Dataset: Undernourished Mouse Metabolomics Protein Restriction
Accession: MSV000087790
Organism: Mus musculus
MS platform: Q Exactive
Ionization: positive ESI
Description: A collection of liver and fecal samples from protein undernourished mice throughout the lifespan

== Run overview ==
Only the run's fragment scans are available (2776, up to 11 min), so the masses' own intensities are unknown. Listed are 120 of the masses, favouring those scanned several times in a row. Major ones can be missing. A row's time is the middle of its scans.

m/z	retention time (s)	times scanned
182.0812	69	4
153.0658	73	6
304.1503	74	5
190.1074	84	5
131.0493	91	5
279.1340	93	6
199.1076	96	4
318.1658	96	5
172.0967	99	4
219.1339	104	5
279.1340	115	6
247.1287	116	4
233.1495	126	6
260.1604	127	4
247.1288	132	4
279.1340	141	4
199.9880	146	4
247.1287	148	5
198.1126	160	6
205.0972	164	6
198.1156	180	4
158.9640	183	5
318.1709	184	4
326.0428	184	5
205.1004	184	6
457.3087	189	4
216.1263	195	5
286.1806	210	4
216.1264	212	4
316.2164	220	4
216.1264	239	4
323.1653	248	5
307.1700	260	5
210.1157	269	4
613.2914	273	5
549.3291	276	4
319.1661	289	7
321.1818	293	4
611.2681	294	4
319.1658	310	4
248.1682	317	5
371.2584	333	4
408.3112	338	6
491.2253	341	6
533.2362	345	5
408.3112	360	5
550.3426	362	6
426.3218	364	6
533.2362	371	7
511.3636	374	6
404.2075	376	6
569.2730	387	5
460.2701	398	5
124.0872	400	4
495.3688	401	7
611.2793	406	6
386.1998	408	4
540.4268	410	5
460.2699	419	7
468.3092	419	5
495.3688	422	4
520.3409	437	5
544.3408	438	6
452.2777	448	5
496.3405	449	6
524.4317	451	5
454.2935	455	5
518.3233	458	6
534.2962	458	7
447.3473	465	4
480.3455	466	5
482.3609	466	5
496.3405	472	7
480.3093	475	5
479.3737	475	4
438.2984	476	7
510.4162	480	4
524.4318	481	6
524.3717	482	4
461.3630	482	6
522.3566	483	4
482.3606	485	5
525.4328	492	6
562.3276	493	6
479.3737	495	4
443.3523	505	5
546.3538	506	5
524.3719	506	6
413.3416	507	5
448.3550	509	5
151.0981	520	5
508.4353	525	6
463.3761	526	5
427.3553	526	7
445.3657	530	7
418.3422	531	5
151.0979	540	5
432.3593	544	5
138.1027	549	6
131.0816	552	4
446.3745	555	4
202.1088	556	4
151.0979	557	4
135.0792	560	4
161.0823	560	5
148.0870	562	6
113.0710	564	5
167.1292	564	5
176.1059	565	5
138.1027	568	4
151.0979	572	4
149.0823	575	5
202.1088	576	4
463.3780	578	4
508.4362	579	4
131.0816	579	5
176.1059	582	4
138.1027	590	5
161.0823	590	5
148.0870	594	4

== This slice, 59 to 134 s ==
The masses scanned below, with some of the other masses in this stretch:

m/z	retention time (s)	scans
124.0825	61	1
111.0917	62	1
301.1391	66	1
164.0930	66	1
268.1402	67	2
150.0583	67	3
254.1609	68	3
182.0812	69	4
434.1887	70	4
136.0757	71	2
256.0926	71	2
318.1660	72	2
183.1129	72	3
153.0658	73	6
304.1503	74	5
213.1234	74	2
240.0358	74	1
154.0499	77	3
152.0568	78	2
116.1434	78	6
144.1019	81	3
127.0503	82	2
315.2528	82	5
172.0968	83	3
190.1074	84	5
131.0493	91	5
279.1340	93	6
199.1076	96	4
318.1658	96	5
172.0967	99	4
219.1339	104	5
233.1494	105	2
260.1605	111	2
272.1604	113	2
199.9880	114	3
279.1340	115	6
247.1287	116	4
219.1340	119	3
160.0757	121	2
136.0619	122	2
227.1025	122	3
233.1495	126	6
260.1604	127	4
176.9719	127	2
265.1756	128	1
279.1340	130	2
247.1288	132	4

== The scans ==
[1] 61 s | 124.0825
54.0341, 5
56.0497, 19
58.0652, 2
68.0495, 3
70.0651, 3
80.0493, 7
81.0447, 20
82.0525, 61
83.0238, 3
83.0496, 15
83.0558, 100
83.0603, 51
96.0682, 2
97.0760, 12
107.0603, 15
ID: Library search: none. No formula scored well.

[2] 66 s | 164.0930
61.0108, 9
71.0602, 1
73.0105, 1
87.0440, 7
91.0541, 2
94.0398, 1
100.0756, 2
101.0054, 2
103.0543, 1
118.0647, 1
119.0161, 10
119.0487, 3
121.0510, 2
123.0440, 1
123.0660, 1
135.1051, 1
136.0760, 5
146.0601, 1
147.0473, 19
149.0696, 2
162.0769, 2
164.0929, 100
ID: Ion formula probably C7H10N5+.

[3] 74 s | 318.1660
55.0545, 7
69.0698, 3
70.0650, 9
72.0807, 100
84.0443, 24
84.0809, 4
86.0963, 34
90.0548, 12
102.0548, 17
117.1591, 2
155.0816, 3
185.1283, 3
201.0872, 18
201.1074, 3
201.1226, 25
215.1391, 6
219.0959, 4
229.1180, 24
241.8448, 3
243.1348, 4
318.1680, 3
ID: C13H24N3O6+; most likely C13H23N3O6 as [M+H]+. No structure assigned. (p = 0.99).
Peaks:
- 55.0545 C4H7+
- 70.0650 C4H8N+
- 72.0807 C4H10N+
- 84.0443 C4H6NO+
- 86.0963 C5H12N+
- 90.0548 C3H8NO2+
- 102.0548 C4H8NO2+
- 201.0872 C8H13N2O4+
- 201.1226 C9H17N2O3+
- 215.1391 C10H19N2O3+
- 229.1180 C10H17N2O4+ (C3H7NO2 lost)
- 318.1680 C13H24N3O6+ precursor

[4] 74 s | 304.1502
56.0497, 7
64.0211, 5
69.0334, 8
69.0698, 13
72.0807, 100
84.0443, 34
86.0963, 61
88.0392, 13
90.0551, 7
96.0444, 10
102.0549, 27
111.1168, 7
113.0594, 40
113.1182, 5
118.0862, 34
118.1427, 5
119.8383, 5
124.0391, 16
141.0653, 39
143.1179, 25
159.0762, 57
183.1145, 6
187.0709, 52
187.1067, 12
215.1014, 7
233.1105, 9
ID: C12H22N3O6+; most likely C12H21N3O6 as [M+H]+. No structure assigned. (p = 0.94).
Peaks:
- 56.0497 C3H6N+
- 69.0334 C4H5O+
- 69.0698 C5H9+
- 72.0807 C4H10N+
- 84.0443 C4H6NO+
- 86.0963 C5H12N+
- 88.0392 C3H6NO2+
- 90.0551 C3H8NO2+
- 96.0444 C5H6NO+
- 102.0549 C4H8NO2+
- 111.1168 C8H15+
- 113.0594 C6H9O2+
- 118.0862 C5H12NO2+
- 124.0391 C6H6NO2+
- 141.0653 C6H9N2O2+
- 143.1179 C7H15N2O+
- 159.0762 C6H11N2O3+
- 187.0709 C7H11N2O4+
Structure candidates for C12H21N3O6 [M+H]+, most likely first:
- 10% Val-Ala-Asp, CC(NC(=O)C(N)C(C)C)C(=O)NC(CC(=O)O)C(=O)O
- 4% Gly-Ile-Asp, CCC(C)C(NC(=O)CN)C(=O)NC(CC(=O)O)C(=O)O
- 86% other

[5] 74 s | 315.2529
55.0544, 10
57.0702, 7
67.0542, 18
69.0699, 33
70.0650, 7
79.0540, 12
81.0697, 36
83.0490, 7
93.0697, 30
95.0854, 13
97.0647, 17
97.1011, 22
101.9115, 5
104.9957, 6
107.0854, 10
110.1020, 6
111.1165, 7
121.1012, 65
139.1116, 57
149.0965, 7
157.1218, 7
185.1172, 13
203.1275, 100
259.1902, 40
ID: C18H34O4, seen as [M+H]+. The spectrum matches Dibutyl sebacate, CCCCOC(=O)CCCCCCCCC(=O)OCCCC (MSI level 2). Class: Lipids and lipid-like molecules > Fatty Acyls.
Peaks:
- 55.0544 C4H7+
- 57.0702 C4H9+ (*CCCC)
- 67.0542 C5H7+
- 69.0699 C5H9+
- 79.0540 C6H7+
- 81.0697 C6H9+
- 83.0490 C5H7O+
- 93.0697 C7H9+
- 95.0854 C7H11+
- 97.0647 C6H9O+
- 97.1011 C7H13+
- 107.0854 C8H11+
- 111.1165 C8H15+
- 121.1012 C9H13+
- 139.1116 C9H15O+
- 149.0965 C10H13O+
- 157.1218 C9H17O2+ (*CCCCC(=O)OCCCC)
- 185.1172 C10H17O3+
- 203.1275 C10H19O4+
- 259.1902 C14H27O4+ (*OC(=O)CCCCCCCCC(=O)OCCCC)

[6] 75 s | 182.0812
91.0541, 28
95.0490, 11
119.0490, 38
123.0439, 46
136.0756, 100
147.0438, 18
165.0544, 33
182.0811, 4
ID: The ion is C9H12NO3+. (p = 1.00). Class: Carboxylic acids and derivatives.
Peaks:
- 91.0541 C7H7+ (C2H5NO3 lost)
- 95.0490 C6H7O+ (C3H5NO2 lost)
- 119.0490 C8H7O+ (CH5NO2 lost)
- 123.0439 C7H7O2+ (C2H5NO lost)
- 136.0756 C8H10NO+ (CH2O2 lost)
- 147.0438 C9H7O2+ (H2O + NH3 lost)
- 165.0544 C9H9O3+ (NH3 lost)
- 182.0811 C9H12NO3+ precursor

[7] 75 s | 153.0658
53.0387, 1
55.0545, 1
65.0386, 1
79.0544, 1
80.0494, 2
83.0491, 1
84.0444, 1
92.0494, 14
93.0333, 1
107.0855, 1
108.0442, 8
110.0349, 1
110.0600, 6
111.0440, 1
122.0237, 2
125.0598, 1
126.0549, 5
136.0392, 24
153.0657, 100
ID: C7H8N2O2, seen as [M+H]+; assigned to N1-Methyl-2-pyridone-5-carboxamide, Cn1cc(C(N)=O)ccc1=O. (p = 0.94). Class: Pyridines and derivatives.
Peaks:
- 80.0494 C5H6N+ (C2H3NO2 lost)
- 84.0444 C4H6NO+ (C3H3NO lost)
- 92.0494 C6H6N+ (CH3NO2 lost)
- 108.0442 C6H6NO+ (CH3NO lost)
- 110.0600 C6H8NO+ (HNCO lost)
- 122.0237 C6H4NO2+ (CH5N lost)
- 126.0549 C6H8NO2+ (HCN lost)
- 136.0392 C7H6NO2+ (NH3 lost)
- 153.0657 C7H9N2O2+ precursor
Structure candidates for C7H8N2O2 [M+H]+, most likely first:
- 94% N1-Methyl-2-pyridone-5-carboxamide, Cn1cc(C(N)=O)ccc1=O
- 6% other

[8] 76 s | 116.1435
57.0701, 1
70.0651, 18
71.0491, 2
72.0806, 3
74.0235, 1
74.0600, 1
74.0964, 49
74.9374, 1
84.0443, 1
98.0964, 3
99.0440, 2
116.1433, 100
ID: C7H18N+; most likely C7H17N as [M+H]+. No structure assigned. (p = 0.95). Class: Organonitrogen compounds.
Peaks:
- 72.0806 C4H10N+ (C3H8 lost)
- 74.0964 C4H12N+ (C3H6 lost)
- 116.1433 C7H18N+ precursor
Structure candidates for C7H17N [M+H]+, most likely first:
- 9% N,N-diethylpropan-2-amine, CCN(CC)C(C)C
- 8% N-methyl-N-propan-2-ylpropan-2-amine, CC(C)N(C)C(C)C
- 6% CCCN(CC)CC
- 4% methanidyl(dipropyl)azanium, [CH2-][NH+](CCC)CCC
- 73% other

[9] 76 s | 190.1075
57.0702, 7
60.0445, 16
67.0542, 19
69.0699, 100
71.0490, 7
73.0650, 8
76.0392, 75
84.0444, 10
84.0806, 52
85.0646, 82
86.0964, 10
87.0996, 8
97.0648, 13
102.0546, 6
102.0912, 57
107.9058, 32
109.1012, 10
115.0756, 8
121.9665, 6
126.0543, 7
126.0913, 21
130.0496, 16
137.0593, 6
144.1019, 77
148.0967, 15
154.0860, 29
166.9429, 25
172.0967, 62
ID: The ion is C8H16NO4+. (p = 1.00).
Peaks:
- 57.0702 C4H9+
- 60.0445 C2H6NO+
- 67.0542 C5H7+
- 69.0699 C5H9+
- 71.0490 C4H7O+
- 73.0650 C4H9O+
- 76.0392 C2H6NO2+
- 84.0444 C4H6NO+
- 84.0806 C5H10N+
- 85.0646 C5H9O+
- 86.0964 C5H12N+
- 97.0648 C6H9O+ (C2H7NO3 lost)
- 102.0546 C4H8NO2+ (C4H8O2 lost)
- 102.0912 C5H12NO+ (C3H4O3 lost)
- 115.0756 C6H11O2+ (C2H5NO2 lost)
- 126.0543 C6H8NO2+
- 126.0913 C7H12NO+ (CH2O2 + H2O lost)
- 130.0496 C5H8NO3+ (C3H8O lost)
- 137.0593 C8H9O2+ (2 H2O + NH3 lost)
- 144.1019 C7H14NO2+ (CH2O2 lost)
- 148.0967 C6H14NO3+ (C2H2O lost)
- 154.0860 C8H12NO2+ (2 H2O lost)
- 172.0967 C8H14NO3+ (H2O lost)

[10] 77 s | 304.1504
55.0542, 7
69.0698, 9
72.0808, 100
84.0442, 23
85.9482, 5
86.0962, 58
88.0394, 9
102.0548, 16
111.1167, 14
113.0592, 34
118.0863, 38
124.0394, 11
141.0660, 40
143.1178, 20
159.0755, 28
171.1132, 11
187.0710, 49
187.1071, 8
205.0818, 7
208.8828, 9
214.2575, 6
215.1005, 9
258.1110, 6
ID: C12H22N3O6+; most likely C12H21N3O6 as [M+H]+. No structure assigned. (p = 0.98).
Peaks:
- 55.0542 C4H7+
- 69.0698 C5H9+
- 72.0808 C4H10N+
- 84.0442 C4H6NO+
- 86.0962 C5H12N+
- 88.0394 C3H6NO2+
- 102.0548 C4H8NO2+
- 111.1167 C8H15+
- 113.0592 C6H9O2+
- 118.0863 C5H12NO2+
- 124.0394 C6H6NO2+
- 141.0660 C6H9N2O2+
- 143.1178 C7H15N2O+
- 159.0755 C6H11N2O3+
- 171.1132 C8H15N2O2+
- 187.0710 C7H11N2O4+
- 187.1071 C8H15N2O3+
- 205.0818 C7H13N2O5+ (C5H9NO lost)

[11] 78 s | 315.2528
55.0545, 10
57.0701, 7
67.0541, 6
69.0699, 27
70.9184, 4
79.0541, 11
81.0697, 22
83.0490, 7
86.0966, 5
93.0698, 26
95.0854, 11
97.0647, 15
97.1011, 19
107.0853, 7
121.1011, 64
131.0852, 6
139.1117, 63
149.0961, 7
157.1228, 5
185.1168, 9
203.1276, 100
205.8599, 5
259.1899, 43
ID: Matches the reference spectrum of Dibutyl sebacate. Formula C18H34O4, ion [M+H]+, structure CCCCOC(=O)CCCCCCCCC(=O)OCCCC. Class: Lipids and lipid-like molecules / Fatty Acyls.
Peaks:
- 55.0545 C4H7+
- 57.0701 C4H9+ (*CCCC)
- 67.0541 C5H7+
- 69.0699 C5H9+
- 79.0541 C6H7+
- 81.0697 C6H9+
- 83.0490 C5H7O+
- 93.0698 C7H9+
- 95.0854 C7H11+
- 97.0647 C6H9O+
- 97.1011 C7H13+
- 107.0853 C8H11+
- 121.1011 C9H13+
- 131.0852 C10H11+
- 139.1117 C9H15O+
- 149.0961 C10H13O+
- 157.1228 C9H17O2+ (*CCCCC(=O)OCCCC)
- 185.1168 C10H17O3+
- 203.1276 C10H19O4+
- 259.1899 C14H27O4+ (*OC(=O)CCCCCCCCC(=O)OCCCC)

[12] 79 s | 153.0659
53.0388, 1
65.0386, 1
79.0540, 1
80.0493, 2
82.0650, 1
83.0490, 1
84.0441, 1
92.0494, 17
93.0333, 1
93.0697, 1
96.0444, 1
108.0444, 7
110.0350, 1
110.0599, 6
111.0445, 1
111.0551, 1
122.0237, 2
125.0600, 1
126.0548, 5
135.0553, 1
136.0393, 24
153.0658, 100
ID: C7H8N2O2, seen as [M+H]+; assigned to N1-Methyl-2-pyridone-5-carboxamide, Cn1cc(C(N)=O)ccc1=O. (p = 0.93). Class: Pyridines and derivatives.
Peaks:
- 53.0388 C4H5+
- 80.0493 C5H6N+ (C2H3NO2 lost)
- 92.0494 C6H6N+ (CH3NO2 lost)
- 108.0444 C6H6NO+ (CH3NO lost)
- 110.0599 C6H8NO+ (HNCO lost)
- 122.0237 C6H4NO2+ (CH5N lost)
- 126.0548 C6H8NO2+ (HCN lost)
- 135.0553 C7H7N2O+ (H2O lost)
- 136.0393 C7H6NO2+ (NH3 lost)
- 153.0658 C7H9N2O2+ precursor
Structure candidates for C7H8N2O2 [M+H]+, most likely first:
- 93% N1-Methyl-2-pyridone-5-carboxamide, Cn1cc(C(N)=O)ccc1=O
- 7% other

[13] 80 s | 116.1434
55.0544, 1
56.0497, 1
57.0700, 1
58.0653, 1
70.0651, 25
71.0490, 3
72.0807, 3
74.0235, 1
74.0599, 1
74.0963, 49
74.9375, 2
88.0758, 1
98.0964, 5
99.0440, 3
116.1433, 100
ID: C7H18N+; most likely C7H17N as [M+H]+. No structure assigned. (p = 0.95). Class: Organonitrogen compounds.
Peaks:
- 72.0807 C4H10N+ (C3H8 lost)
- 74.0963 C4H12N+ (C3H6 lost)
- 116.1433 C7H18N+ precursor
Structure candidates for C7H17N [M+H]+, most likely first:
- 9% N,N-diethylpropan-2-amine, CCN(CC)C(C)C
- 8% N-methyl-N-propan-2-ylpropan-2-amine, CC(C)N(C)C(C)C
- 6% CCCN(CC)CC
- 4% methanidyl(dipropyl)azanium, [CH2-][NH+](CCC)CCC
- 73% other

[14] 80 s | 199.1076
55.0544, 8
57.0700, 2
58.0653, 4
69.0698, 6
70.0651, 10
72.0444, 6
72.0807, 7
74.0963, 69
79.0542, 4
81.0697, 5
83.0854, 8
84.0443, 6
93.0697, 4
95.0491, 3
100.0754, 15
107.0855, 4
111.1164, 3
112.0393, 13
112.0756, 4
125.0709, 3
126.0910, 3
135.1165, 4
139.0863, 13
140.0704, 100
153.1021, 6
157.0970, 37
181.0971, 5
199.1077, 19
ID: The ion is C9H15N2O3+. (p = 0.99).
Peaks:
- 55.0544 C4H7+
- 69.0698 C5H9+
- 70.0651 C4H8N+
- 72.0444 C3H6NO+
- 72.0807 C4H10N+
- 74.0963 C4H12N+
- 81.0697 C6H9+
- 83.0854 C6H11+
- 84.0443 C4H6NO+
- 93.0697 C7H9+
- 100.0754 C5H10NO+ (C4H5NO2 lost)
- 112.0393 C5H6NO2+ (C4H9NO lost)
- 112.0756 C6H10NO+ (C3H5NO2 lost)
- 139.0863 C7H11N2O+ (C2H4O2 lost)
- 140.0704 C7H10NO2+ (C2H5NO lost)
- 153.1021 C8H13N2O+ (CH2O2 lost)
- 157.0970 C7H13N2O2+ (C2H2O lost)
- 181.0971 C9H13N2O2+ (H2O lost)
- 199.1077 C9H15N2O3+ precursor

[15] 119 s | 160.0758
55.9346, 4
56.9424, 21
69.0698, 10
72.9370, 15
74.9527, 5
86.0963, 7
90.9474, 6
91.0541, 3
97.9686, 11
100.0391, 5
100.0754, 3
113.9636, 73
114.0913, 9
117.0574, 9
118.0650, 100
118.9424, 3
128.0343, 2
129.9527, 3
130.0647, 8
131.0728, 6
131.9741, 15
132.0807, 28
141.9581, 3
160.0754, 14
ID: Likely Indole-3-acetaldehyde, O=CCc1c[nH]c2ccccc12 (C10H9NO, [M+H]+).

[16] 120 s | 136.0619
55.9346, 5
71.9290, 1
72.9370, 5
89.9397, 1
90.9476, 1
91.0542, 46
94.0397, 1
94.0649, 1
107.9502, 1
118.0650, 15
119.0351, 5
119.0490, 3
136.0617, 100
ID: The ion is C5H6N5+.

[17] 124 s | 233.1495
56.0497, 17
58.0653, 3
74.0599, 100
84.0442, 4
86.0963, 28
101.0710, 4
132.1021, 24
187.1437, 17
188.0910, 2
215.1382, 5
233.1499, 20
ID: C10H21N2O4+; most likely C10H20N2O4 as [M+H]+. No structure assigned. (p = 0.99). Class: Carboxylic acids and derivatives.
Peaks:
- 56.0497 C3H6N+
- 74.0599 C3H8NO+
- 84.0442 C4H6NO+
- 86.0963 C5H12N+
- 132.1021 C6H14NO2+
- 187.1437 C9H19N2O2+ (CH2O2 lost)
- 215.1382 C10H19N2O3+ (H2O lost)
- 233.1499 C10H21N2O4+ precursor

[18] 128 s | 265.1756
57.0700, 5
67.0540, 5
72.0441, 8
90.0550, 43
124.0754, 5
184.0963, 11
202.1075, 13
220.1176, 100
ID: C11H25N2O5+; most likely C11H21NO5 as [M+NH4]+. No structure assigned. (p = 0.83). Class: Carboxylic acids and derivatives.
Peaks:
- 57.0700 C4H9+
- 67.0540 C5H7+
- 72.0441 C3H6NO+
- 90.0550 C3H8NO2+
- 124.0754 C7H10NO+
- 184.0963 C9H14NO3+
- 202.1075 C9H16NO4+
- 220.1176 C9H18NO5+ (C2H7N lost)
Structure candidates for C11H21NO5 [M+NH4]+, most likely first:
- 18% CCOC(=O)CCNC(=O)C(O)C(C)(C)CO
- 4% CCOCC(C)(C)C(O)C(=O)NCCC(=O)O
- 78% other

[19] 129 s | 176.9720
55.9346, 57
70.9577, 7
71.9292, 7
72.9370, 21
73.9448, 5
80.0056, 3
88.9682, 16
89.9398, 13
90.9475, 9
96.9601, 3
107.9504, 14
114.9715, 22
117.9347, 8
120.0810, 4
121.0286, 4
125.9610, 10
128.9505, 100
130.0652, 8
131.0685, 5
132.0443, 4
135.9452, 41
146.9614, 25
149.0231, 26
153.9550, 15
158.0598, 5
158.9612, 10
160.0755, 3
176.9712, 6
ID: Likely inorganic or metal-containing ion. (p = 0.80)

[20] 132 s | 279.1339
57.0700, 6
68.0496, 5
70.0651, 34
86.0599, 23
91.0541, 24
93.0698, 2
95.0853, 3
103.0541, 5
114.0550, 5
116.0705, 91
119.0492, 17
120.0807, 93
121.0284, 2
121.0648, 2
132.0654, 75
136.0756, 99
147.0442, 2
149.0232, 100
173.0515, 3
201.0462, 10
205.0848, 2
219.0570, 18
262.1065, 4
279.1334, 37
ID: Likely tyrosyl-proline, NC(Cc1ccc(O)cc1)C(=O)N1CCCC1C(=O)O or a close isomer (C14H18N2O4, [M+H]+). (p = 0.72). Class: Carboxylic acids and derivatives.
Peaks:
- 57.0700 C4H9+
- 68.0496 C4H6N+
- 70.0651 C4H8N+
- 86.0599 C4H8NO+
- 91.0541 C7H7+
- 103.0541 C8H7+
- 114.0550 C5H8NO2+
- 116.0705 C5H10NO2+
- 119.0492 C8H7O+
- 120.0807 C8H10N+
- 132.0654 C5H10NO3+
- 136.0756 C8H10NO+
- 149.0232 C8H5O3+
- 279.1334 C14H19N2O4+ precursor
Structure candidates for C14H18N2O4 [M+H]+, most likely first:
- 33% tyrosyl-proline, NC(Cc1ccc(O)cc1)C(=O)N1CCCC1C(=O)O
- 12% NC(Cc1ccccc1)C(=O)N1CC(O)CC1C(=O)O
- 55% other

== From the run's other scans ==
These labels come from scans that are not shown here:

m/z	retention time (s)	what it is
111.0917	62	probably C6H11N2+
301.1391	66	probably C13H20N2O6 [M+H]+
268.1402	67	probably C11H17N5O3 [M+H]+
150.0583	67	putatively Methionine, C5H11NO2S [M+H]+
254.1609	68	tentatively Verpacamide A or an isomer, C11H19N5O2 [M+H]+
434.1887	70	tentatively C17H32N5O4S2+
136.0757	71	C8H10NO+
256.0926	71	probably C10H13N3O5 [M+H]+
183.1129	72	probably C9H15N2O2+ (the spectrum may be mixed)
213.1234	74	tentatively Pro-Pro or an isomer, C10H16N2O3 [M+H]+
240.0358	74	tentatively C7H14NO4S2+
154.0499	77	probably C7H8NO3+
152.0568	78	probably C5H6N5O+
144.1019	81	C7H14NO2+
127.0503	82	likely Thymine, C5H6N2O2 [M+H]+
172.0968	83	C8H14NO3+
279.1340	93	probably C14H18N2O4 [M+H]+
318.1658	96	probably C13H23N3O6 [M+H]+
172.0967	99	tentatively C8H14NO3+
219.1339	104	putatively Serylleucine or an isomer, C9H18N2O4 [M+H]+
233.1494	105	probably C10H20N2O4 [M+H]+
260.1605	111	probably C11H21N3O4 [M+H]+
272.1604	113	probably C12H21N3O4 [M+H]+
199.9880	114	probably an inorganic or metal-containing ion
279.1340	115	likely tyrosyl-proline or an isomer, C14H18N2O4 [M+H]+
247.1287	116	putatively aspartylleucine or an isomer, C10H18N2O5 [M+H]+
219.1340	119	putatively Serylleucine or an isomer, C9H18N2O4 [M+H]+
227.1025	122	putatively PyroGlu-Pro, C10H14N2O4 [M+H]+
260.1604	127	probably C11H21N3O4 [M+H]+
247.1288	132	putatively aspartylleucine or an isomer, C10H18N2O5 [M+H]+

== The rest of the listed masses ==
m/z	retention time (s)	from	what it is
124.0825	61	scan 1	unknown
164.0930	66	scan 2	tentatively C7H10N5+
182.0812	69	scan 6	C9H12NO3+
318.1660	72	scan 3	probably C13H23N3O6 [M+H]+
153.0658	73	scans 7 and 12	N1-Methyl-2-pyridone-5-carboxamide, C7H8N2O2 [M+H]+
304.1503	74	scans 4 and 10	probably C12H21N3O6 [M+H]+
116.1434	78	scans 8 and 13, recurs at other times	probably C7H17N [M+H]+ (perhaps background, or a peak's tail)
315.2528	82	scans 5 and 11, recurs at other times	putatively Dibutyl sebacate, C18H34O4 [M+H]+, usually a lab contaminant (perhaps background, or a peak's tail)
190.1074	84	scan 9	C8H16NO4+
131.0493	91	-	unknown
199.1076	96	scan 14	C9H15N2O3+
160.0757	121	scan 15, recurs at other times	likely Indole-3-acetaldehyde, C10H9NO [M+H]+ (perhaps background, or a peak's tail)
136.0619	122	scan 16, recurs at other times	probably C5H6N5+ (perhaps background, or a peak's tail)
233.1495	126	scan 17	probably C10H20N2O4 [M+H]+
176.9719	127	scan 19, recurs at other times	probably an inorganic or metal-containing ion (perhaps background, or a peak's tail)
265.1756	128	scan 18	probably C11H21NO5 [M+NH4]+
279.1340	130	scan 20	likely tyrosyl-proline or an isomer, C14H18N2O4 [M+H]+